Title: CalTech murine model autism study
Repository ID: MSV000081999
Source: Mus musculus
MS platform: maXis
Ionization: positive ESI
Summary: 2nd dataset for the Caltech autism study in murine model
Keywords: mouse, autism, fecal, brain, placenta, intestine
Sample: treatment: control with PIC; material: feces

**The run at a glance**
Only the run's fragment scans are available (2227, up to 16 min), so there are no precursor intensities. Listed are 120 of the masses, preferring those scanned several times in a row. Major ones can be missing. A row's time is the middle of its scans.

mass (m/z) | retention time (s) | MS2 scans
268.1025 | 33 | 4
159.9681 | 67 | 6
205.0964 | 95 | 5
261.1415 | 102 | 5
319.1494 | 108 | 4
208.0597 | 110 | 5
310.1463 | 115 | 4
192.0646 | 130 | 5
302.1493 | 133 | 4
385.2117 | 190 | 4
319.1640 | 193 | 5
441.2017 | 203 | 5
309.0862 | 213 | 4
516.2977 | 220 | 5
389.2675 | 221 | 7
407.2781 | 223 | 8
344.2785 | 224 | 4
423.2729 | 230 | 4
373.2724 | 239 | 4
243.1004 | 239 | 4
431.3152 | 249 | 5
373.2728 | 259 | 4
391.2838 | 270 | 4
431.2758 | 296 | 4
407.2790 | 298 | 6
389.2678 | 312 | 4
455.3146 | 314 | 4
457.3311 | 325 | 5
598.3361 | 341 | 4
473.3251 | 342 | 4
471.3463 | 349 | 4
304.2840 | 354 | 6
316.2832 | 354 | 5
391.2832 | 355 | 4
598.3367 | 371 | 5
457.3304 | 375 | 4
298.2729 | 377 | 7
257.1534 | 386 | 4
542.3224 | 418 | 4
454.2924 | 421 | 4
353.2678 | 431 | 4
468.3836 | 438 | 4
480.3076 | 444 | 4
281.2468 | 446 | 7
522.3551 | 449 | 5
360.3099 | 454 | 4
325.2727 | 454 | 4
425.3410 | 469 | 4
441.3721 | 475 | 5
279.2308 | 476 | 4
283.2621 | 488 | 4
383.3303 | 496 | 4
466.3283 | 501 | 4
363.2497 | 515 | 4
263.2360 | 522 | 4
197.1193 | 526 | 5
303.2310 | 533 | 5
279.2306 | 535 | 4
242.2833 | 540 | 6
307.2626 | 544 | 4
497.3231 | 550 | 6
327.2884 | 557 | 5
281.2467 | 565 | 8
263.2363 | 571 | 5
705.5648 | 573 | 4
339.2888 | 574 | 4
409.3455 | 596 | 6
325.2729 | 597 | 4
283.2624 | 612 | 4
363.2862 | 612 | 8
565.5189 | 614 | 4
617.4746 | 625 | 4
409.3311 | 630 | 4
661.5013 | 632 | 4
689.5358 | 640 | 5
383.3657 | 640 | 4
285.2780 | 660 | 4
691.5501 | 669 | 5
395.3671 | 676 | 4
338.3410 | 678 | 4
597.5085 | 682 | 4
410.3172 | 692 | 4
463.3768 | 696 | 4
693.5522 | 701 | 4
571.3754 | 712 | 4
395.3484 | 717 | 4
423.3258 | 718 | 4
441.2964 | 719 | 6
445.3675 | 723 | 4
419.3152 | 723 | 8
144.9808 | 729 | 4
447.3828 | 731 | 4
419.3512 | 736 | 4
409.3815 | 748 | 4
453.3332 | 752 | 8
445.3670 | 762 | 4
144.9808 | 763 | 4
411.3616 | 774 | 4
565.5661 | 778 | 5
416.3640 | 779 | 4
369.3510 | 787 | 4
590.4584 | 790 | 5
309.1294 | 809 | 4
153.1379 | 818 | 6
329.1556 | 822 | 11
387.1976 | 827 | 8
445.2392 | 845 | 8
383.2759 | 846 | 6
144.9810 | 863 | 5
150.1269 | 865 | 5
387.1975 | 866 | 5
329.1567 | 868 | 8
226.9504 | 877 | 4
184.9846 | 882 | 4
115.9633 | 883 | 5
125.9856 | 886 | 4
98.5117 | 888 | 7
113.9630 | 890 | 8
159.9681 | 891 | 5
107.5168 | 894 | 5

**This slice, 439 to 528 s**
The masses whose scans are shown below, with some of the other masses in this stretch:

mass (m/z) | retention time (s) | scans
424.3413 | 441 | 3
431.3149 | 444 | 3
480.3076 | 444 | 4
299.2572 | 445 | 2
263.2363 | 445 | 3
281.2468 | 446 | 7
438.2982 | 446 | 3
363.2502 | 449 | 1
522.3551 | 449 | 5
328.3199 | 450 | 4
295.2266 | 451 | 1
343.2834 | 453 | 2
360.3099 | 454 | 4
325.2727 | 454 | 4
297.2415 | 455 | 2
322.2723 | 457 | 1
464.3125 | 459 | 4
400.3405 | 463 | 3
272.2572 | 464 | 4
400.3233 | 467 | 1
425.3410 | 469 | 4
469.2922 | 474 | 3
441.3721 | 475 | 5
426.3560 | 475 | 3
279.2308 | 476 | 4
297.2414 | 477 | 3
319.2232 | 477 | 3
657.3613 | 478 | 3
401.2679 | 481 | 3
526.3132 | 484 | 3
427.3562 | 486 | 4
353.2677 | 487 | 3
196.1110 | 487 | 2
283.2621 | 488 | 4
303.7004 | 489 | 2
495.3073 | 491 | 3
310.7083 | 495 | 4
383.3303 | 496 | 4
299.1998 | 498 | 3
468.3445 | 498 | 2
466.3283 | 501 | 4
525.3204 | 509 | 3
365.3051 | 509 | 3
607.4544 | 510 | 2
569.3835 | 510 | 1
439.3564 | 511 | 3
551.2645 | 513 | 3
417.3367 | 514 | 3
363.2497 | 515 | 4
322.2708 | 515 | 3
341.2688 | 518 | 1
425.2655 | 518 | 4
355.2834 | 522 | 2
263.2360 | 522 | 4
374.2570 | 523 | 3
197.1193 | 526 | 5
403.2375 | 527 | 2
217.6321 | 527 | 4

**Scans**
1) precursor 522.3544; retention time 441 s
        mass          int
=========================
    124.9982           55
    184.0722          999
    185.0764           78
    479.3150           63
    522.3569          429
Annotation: Composition C26H53NO7P+; not identified further. This scan alone may not settle the call.
Assigned peaks: 522.3569 = precursor; 184.0722 = C5H15NO4P+

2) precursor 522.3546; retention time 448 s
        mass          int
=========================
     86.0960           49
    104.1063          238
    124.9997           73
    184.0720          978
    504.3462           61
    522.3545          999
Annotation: LPC 18:1, C26H52NO7P, [M+H]+; lysophosphatidylcholine by its class-specific fragments. Double-bond position and branching are not determined.
Assigned peaks: 522.3545 = precursor; 184.0720 = C5H15NO4P+; 124.9997 = C2H6O4P+; 104.1063 = C5H14NO+; 86.0960 = C5H12N+

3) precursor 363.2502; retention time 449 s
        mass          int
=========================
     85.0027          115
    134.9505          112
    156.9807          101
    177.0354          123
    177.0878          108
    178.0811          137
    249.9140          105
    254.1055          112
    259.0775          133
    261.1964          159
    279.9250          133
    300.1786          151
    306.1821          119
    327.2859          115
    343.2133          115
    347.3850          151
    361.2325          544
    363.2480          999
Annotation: Best ion formula, uncertain: C20H36NaO4+. This ion alone may not settle the call.

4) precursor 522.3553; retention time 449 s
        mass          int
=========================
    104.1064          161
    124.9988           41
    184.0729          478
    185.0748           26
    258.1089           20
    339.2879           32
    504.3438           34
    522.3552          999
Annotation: Lipid: LPC 18:1 (C26H52NO7P, [M+H]+). Double-bond position and branching are not determined.
Assigned peaks: 522.3552 = precursor; 504.3438 = C26H51NO6P+ (H2O lost); 339.2879 = C21H39O3+ (C5H14NO4P lost); 258.1089 = C8H21NO6P+; 184.0729 = C5H15NO4P+; 124.9988 = C2H6O4P+; 104.1064 = C5H14NO+

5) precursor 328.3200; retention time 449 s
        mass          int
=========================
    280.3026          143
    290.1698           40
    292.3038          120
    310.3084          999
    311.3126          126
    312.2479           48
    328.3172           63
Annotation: Composition C20H42NO2+; not identified further.
Assigned peaks: 310.3084 = C20H40NO+ (H2O lost)
Possible structures for C20H41NO2 [M+H]+ (probability): N,N-Dimethylsphingosine, CCCCCCCCCCCCCC=CC(O)C(CO)N(C)C: 16%; other: 84%

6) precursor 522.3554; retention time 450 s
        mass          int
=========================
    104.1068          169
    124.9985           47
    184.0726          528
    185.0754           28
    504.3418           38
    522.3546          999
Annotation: LPC 18:1, C26H52NO7P, [M+H]+; lysophosphatidylcholine by its class-specific fragments. Double-bond position and branching are not determined.
Assigned peaks: 522.3546 = precursor; 504.3418 = C26H51NO6P+ (H2O lost); 184.0726 = C5H15NO4P+; 124.9985 = C2H6O4P+; 104.1068 = C5H14NO+

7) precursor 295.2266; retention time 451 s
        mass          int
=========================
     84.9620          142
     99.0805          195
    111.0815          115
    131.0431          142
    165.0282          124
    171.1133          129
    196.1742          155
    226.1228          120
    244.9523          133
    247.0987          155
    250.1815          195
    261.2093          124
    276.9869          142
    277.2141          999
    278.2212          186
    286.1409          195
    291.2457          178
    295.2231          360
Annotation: Composition C18H31O3+; not identified further. Much of the strong signal is not assigned to this ion.

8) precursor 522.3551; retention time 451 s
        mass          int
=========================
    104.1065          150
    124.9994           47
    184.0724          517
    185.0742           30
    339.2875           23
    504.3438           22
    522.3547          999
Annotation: Lipid: LPC 18:1 (C26H52NO7P, [M+H]+).
Assigned peaks: 522.3547 = precursor; 504.3438 = C26H51NO6P+ (H2O lost); 339.2875 = C21H39O3+ (C5H14NO4P lost); 184.0724 = C5H15NO4P+; 124.9994 = C2H6O4P+; 104.1065 = C5H14NO+

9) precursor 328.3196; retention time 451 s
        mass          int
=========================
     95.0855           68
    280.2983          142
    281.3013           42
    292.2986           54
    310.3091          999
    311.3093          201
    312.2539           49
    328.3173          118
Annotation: C20H42NO2+; most likely C20H41NO2 as [M+H]+. No structure assigned.
Assigned peaks: 328.3173 = precursor; 310.3091 = C20H40NO+ (H2O lost); 292.2986 = C20H38N+ (2 H2O lost); 280.2983 = C19H38N+ (CH4O2 lost); 95.0855 = C7H11+
Possible structures for C20H41NO2 [M+H]+ (probability): N,N-Dimethylsphingosine, CCCCCCCCCCCCCC=CC(O)C(CO)N(C)C: 21%; NAE 18:0, CCCCCCCCCCCCCCCCCC(=O)NCCO: 4%; 6-(tetradecylamino)hexanoic acid, CCCCCCCCCCCCCCNCCCCCC(=O)O: 4%; other: 71%

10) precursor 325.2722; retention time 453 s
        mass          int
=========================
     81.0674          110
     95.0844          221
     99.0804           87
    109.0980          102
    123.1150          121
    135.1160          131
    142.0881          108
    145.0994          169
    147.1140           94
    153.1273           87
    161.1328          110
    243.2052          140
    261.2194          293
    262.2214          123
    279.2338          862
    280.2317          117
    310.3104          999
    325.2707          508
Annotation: Composition C20H37O3+; not identified further. This scan alone may not settle the call.

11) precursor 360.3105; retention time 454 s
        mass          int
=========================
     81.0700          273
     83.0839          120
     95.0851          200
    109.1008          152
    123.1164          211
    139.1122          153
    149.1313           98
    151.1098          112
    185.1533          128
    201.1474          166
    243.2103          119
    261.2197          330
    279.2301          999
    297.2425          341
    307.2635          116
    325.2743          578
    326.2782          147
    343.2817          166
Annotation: C20H42NO4+; most likely C20H38O4 as [M+NH4]+. No structure assigned. Likely class: Fatty Acyls.
Assigned peaks: 343.2817 = C20H39O4+ (NH3 lost); 297.2425 = C18H33O3+; 279.2301 = C18H31O2+; 261.2197 = C18H29O+; 243.2103 = C18H27+; 201.1474 = C11H21O3+ (C9H21NO lost); 185.1533 = C11H21O2+ (C9H21NO2 lost); 149.1313 = C11H17+; 123.1164 = C9H15+; 109.1008 = C8H13+; 95.0851 = C7H11+; 81.0700 = C6H9+

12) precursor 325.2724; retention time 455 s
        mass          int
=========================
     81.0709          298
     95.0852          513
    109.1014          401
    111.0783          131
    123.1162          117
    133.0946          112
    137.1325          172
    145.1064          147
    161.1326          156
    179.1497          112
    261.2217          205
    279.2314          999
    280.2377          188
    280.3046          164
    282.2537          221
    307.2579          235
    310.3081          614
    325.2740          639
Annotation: Comes out with scan 11, and the two masses fit one molecule, C20H38O4, as [M+NH4]+ there and [M+H-H2O]+ here. The ion is then C20H37O3+.
Assigned peaks: 325.2740 = precursor; 279.2314 = C18H31O2+ (C2H6O lost); 161.1326 = C12H17+; 137.1325 = C10H17+ (C10H20O3 lost); 123.1162 = C9H15+; 109.1014 = C8H13+; 95.0852 = C7H11+

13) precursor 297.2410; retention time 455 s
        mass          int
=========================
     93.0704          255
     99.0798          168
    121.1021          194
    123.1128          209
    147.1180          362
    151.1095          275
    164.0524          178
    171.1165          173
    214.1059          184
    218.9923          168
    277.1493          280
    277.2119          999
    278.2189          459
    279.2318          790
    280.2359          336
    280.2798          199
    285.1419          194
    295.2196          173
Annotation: Best ion formula, uncertain: C18H33O3+. Much of the strong signal is not assigned to this ion.

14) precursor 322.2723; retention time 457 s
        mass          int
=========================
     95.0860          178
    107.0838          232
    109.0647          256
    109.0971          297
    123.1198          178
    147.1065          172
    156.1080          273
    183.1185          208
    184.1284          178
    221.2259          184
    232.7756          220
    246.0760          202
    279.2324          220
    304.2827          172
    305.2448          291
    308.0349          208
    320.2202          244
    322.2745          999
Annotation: Best ion formula, uncertain: C20H36NO2+.

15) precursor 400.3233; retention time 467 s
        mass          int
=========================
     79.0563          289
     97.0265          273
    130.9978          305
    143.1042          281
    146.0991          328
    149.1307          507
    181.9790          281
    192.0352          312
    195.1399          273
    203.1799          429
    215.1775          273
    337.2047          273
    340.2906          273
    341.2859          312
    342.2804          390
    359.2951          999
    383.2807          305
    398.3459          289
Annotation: Best ion formula, uncertain: C23H46NO2S+.

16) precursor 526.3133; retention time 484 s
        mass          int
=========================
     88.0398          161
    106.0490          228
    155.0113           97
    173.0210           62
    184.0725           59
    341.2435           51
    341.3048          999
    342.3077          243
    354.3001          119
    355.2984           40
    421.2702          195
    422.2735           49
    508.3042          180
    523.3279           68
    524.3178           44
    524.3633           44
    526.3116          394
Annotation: [M+H]+ of LPS 18:0, C24H48NO9P.
Assigned peaks: 526.3116 = precursor; 421.2702 = C21H42O6P+ (C3H7NO3 lost); 354.3001 = C21H40NO3+ (C3H9O6P lost); 341.3048 = C21H41O3+ (C3H8NO6P lost); 341.2435 = C16H38O5P+ (C8H11NO4 lost); 184.0725 = C5H15NO4P+; 173.0210 = C3H10O6P+; 106.0490 = C3H8NO3+; 88.0398 = C3H6NO2+

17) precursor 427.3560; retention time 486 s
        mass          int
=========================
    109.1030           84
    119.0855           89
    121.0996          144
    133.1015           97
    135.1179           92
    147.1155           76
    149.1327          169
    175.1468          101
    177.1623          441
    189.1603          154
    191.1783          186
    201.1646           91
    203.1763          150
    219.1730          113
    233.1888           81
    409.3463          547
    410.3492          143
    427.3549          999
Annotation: Composition C29H47O2+; not identified further.
Assigned peaks: 427.3549 = precursor; 409.3463 = C29H45O+ (H2O lost); 233.1888 = C16H25O+ (C13H22O lost); 219.1730 = C15H23O+; 191.1783 = C14H23+; 177.1623 = C13H21+; 175.1468 = C13H19+; 149.1327 = C11H17+; 147.1155 = C11H15+; 133.1015 = C10H13+; 119.0855 = C9H11+

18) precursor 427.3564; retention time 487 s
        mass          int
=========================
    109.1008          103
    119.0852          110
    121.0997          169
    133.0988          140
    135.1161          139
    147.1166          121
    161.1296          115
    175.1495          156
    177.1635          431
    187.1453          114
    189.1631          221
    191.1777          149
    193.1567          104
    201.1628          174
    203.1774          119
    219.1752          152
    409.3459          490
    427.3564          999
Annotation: Composition C29H47O2+; not identified further.
Assigned peaks: 427.3564 = precursor; 409.3459 = C29H45O+ (H2O lost); 203.1774 = C15H23+; 201.1628 = C15H21+; 191.1777 = C14H23+; 189.1631 = C14H21+; 177.1635 = C13H21+; 147.1166 = C11H15+; 135.1161 = C10H15+; 121.0997 = C9H13+; 119.0852 = C9H11+; 109.1008 = C8H13+

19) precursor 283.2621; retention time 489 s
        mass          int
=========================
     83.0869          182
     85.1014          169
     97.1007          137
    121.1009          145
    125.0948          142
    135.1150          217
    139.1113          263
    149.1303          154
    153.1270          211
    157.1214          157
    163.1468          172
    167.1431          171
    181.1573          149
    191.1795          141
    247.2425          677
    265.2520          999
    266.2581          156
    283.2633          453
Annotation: Composition C18H35O2+; not identified further.
Assigned peaks: 283.2633 = precursor; 265.2520 = C18H33O+ (H2O lost); 181.1573 = C12H21O+ (C6H14O lost); 167.1431 = C11H19O+ (C7H16O lost); 157.1214 = C9H17O2+ (C9H18 lost); 153.1270 = C10H17O+ (C8H18O lost); 139.1113 = C9H15O+ (C9H20O lost); 125.0948 = C8H13O+ (C10H22O lost); 121.1009 = C9H13+; 97.1007 = C7H13+ (C11H22O2 lost); 85.1014 = C6H13+ (C12H22O2 lost)

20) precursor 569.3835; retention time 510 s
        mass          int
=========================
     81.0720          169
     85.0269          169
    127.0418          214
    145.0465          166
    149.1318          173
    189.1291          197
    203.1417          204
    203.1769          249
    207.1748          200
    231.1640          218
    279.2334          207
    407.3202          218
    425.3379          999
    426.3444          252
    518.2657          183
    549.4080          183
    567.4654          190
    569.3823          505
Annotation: Best ion formula, uncertain: C35H53O6+. The call may need more than this one scan. Much of the strong signal is not assigned to this ion.

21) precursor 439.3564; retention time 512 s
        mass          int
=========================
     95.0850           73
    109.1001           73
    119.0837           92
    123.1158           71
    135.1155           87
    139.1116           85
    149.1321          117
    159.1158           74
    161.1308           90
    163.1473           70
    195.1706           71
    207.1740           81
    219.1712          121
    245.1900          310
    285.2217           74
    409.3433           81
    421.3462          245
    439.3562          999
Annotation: Composition C30H47O2+; not identified further.
Assigned peaks: 439.3562 = precursor; 421.3462 = C30H45O+ (H2O lost); 409.3433 = C29H45O+ (CH2O lost); 245.1900 = C17H25O+ (C13H22O lost); 207.1740 = C14H23O+; 163.1473 = C12H19+; 161.1308 = C12H17+; 159.1158 = C12H15+; 149.1321 = C11H17+; 139.1116 = C9H15O+; 135.1155 = C10H15+; 123.1158 = C9H15+; 109.1001 = C8H13+; 95.0850 = C7H11+

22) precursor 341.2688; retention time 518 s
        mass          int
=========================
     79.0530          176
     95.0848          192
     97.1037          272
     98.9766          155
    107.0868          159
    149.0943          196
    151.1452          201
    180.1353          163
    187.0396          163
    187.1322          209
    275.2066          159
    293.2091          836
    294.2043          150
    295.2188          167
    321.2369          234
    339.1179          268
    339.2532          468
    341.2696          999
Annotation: Low-mass fragments fit 95.0848 C7H11+.

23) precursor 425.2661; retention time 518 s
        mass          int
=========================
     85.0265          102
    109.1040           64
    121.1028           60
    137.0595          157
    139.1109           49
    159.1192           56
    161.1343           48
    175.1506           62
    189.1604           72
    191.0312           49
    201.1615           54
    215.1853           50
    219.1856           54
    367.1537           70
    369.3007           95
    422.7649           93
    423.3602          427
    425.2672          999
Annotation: No annotation.

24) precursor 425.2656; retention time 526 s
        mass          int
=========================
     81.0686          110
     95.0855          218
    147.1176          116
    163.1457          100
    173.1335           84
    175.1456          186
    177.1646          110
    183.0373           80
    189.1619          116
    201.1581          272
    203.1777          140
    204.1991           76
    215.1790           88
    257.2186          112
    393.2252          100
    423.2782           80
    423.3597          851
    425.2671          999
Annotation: Low-mass fragments fit 95.0855 C7H11+.

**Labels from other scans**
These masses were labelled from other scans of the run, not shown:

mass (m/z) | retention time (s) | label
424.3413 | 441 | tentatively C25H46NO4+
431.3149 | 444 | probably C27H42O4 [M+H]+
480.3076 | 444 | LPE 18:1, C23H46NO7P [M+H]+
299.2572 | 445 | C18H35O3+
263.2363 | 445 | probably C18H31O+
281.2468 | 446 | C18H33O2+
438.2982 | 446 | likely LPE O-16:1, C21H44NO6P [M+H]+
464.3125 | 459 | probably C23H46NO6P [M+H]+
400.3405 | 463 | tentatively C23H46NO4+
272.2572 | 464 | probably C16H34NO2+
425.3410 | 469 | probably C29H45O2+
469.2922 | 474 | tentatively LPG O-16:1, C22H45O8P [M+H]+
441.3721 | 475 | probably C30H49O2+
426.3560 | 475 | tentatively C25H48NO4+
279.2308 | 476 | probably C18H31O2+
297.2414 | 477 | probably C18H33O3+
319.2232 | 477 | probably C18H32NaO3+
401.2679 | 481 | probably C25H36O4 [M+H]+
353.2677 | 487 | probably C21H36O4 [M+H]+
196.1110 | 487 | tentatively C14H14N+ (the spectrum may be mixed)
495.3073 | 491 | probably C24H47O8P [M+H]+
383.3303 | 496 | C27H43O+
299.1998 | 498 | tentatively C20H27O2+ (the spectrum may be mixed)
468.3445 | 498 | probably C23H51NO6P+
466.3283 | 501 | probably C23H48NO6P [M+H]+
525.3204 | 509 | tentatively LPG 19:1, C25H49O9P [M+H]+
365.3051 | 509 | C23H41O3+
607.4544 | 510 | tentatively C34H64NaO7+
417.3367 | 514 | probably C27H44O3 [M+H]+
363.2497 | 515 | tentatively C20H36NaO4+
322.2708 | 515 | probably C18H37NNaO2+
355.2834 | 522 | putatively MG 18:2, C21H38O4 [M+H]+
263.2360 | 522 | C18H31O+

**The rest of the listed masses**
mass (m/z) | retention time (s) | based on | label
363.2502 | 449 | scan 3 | tentatively C20H36NaO4+
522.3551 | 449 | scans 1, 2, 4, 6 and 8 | LPC 18:1, C26H52NO7P [M+H]+
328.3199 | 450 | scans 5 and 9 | probably C20H41NO2 [M+H]+
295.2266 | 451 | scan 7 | probably C18H31O3+ (the spectrum may be mixed)
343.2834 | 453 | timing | probably [M+H]+ of the molecule that gives 360.3099 (C20H38O4)
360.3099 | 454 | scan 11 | probably C20H38O4 [M+NH4]+
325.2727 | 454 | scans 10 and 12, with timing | probably [M+H-H2O]+ of the molecule that gives 360.3099 (C20H38O4)
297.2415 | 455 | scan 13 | tentatively C18H33O3+ (the spectrum may be mixed)
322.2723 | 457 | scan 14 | tentatively C20H36NO2+
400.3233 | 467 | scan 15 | tentatively C23H46NO2S+
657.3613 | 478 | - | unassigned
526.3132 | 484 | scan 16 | LPS 18:0, C24H48NO9P [M+H]+
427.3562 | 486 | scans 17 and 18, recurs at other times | C29H47O2+ (perhaps background, or a peak's tail)
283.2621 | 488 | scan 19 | C18H35O2+
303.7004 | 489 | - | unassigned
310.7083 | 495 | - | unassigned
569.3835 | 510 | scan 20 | tentatively C35H53O6+ (the spectrum may be mixed)
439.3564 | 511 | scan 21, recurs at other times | C30H47O2+ (perhaps background, or a peak's tail)
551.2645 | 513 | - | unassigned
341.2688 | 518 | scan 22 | unassigned
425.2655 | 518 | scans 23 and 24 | unassigned
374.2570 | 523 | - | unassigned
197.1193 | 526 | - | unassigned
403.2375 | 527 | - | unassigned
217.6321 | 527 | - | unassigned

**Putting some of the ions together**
- At 454 s, 3 masses probably come from one molecule, C20H38O4: 360.3099 [M+NH4]+, 343.2834 [M+H]+ and 325.2727 [M+H-H2O]+.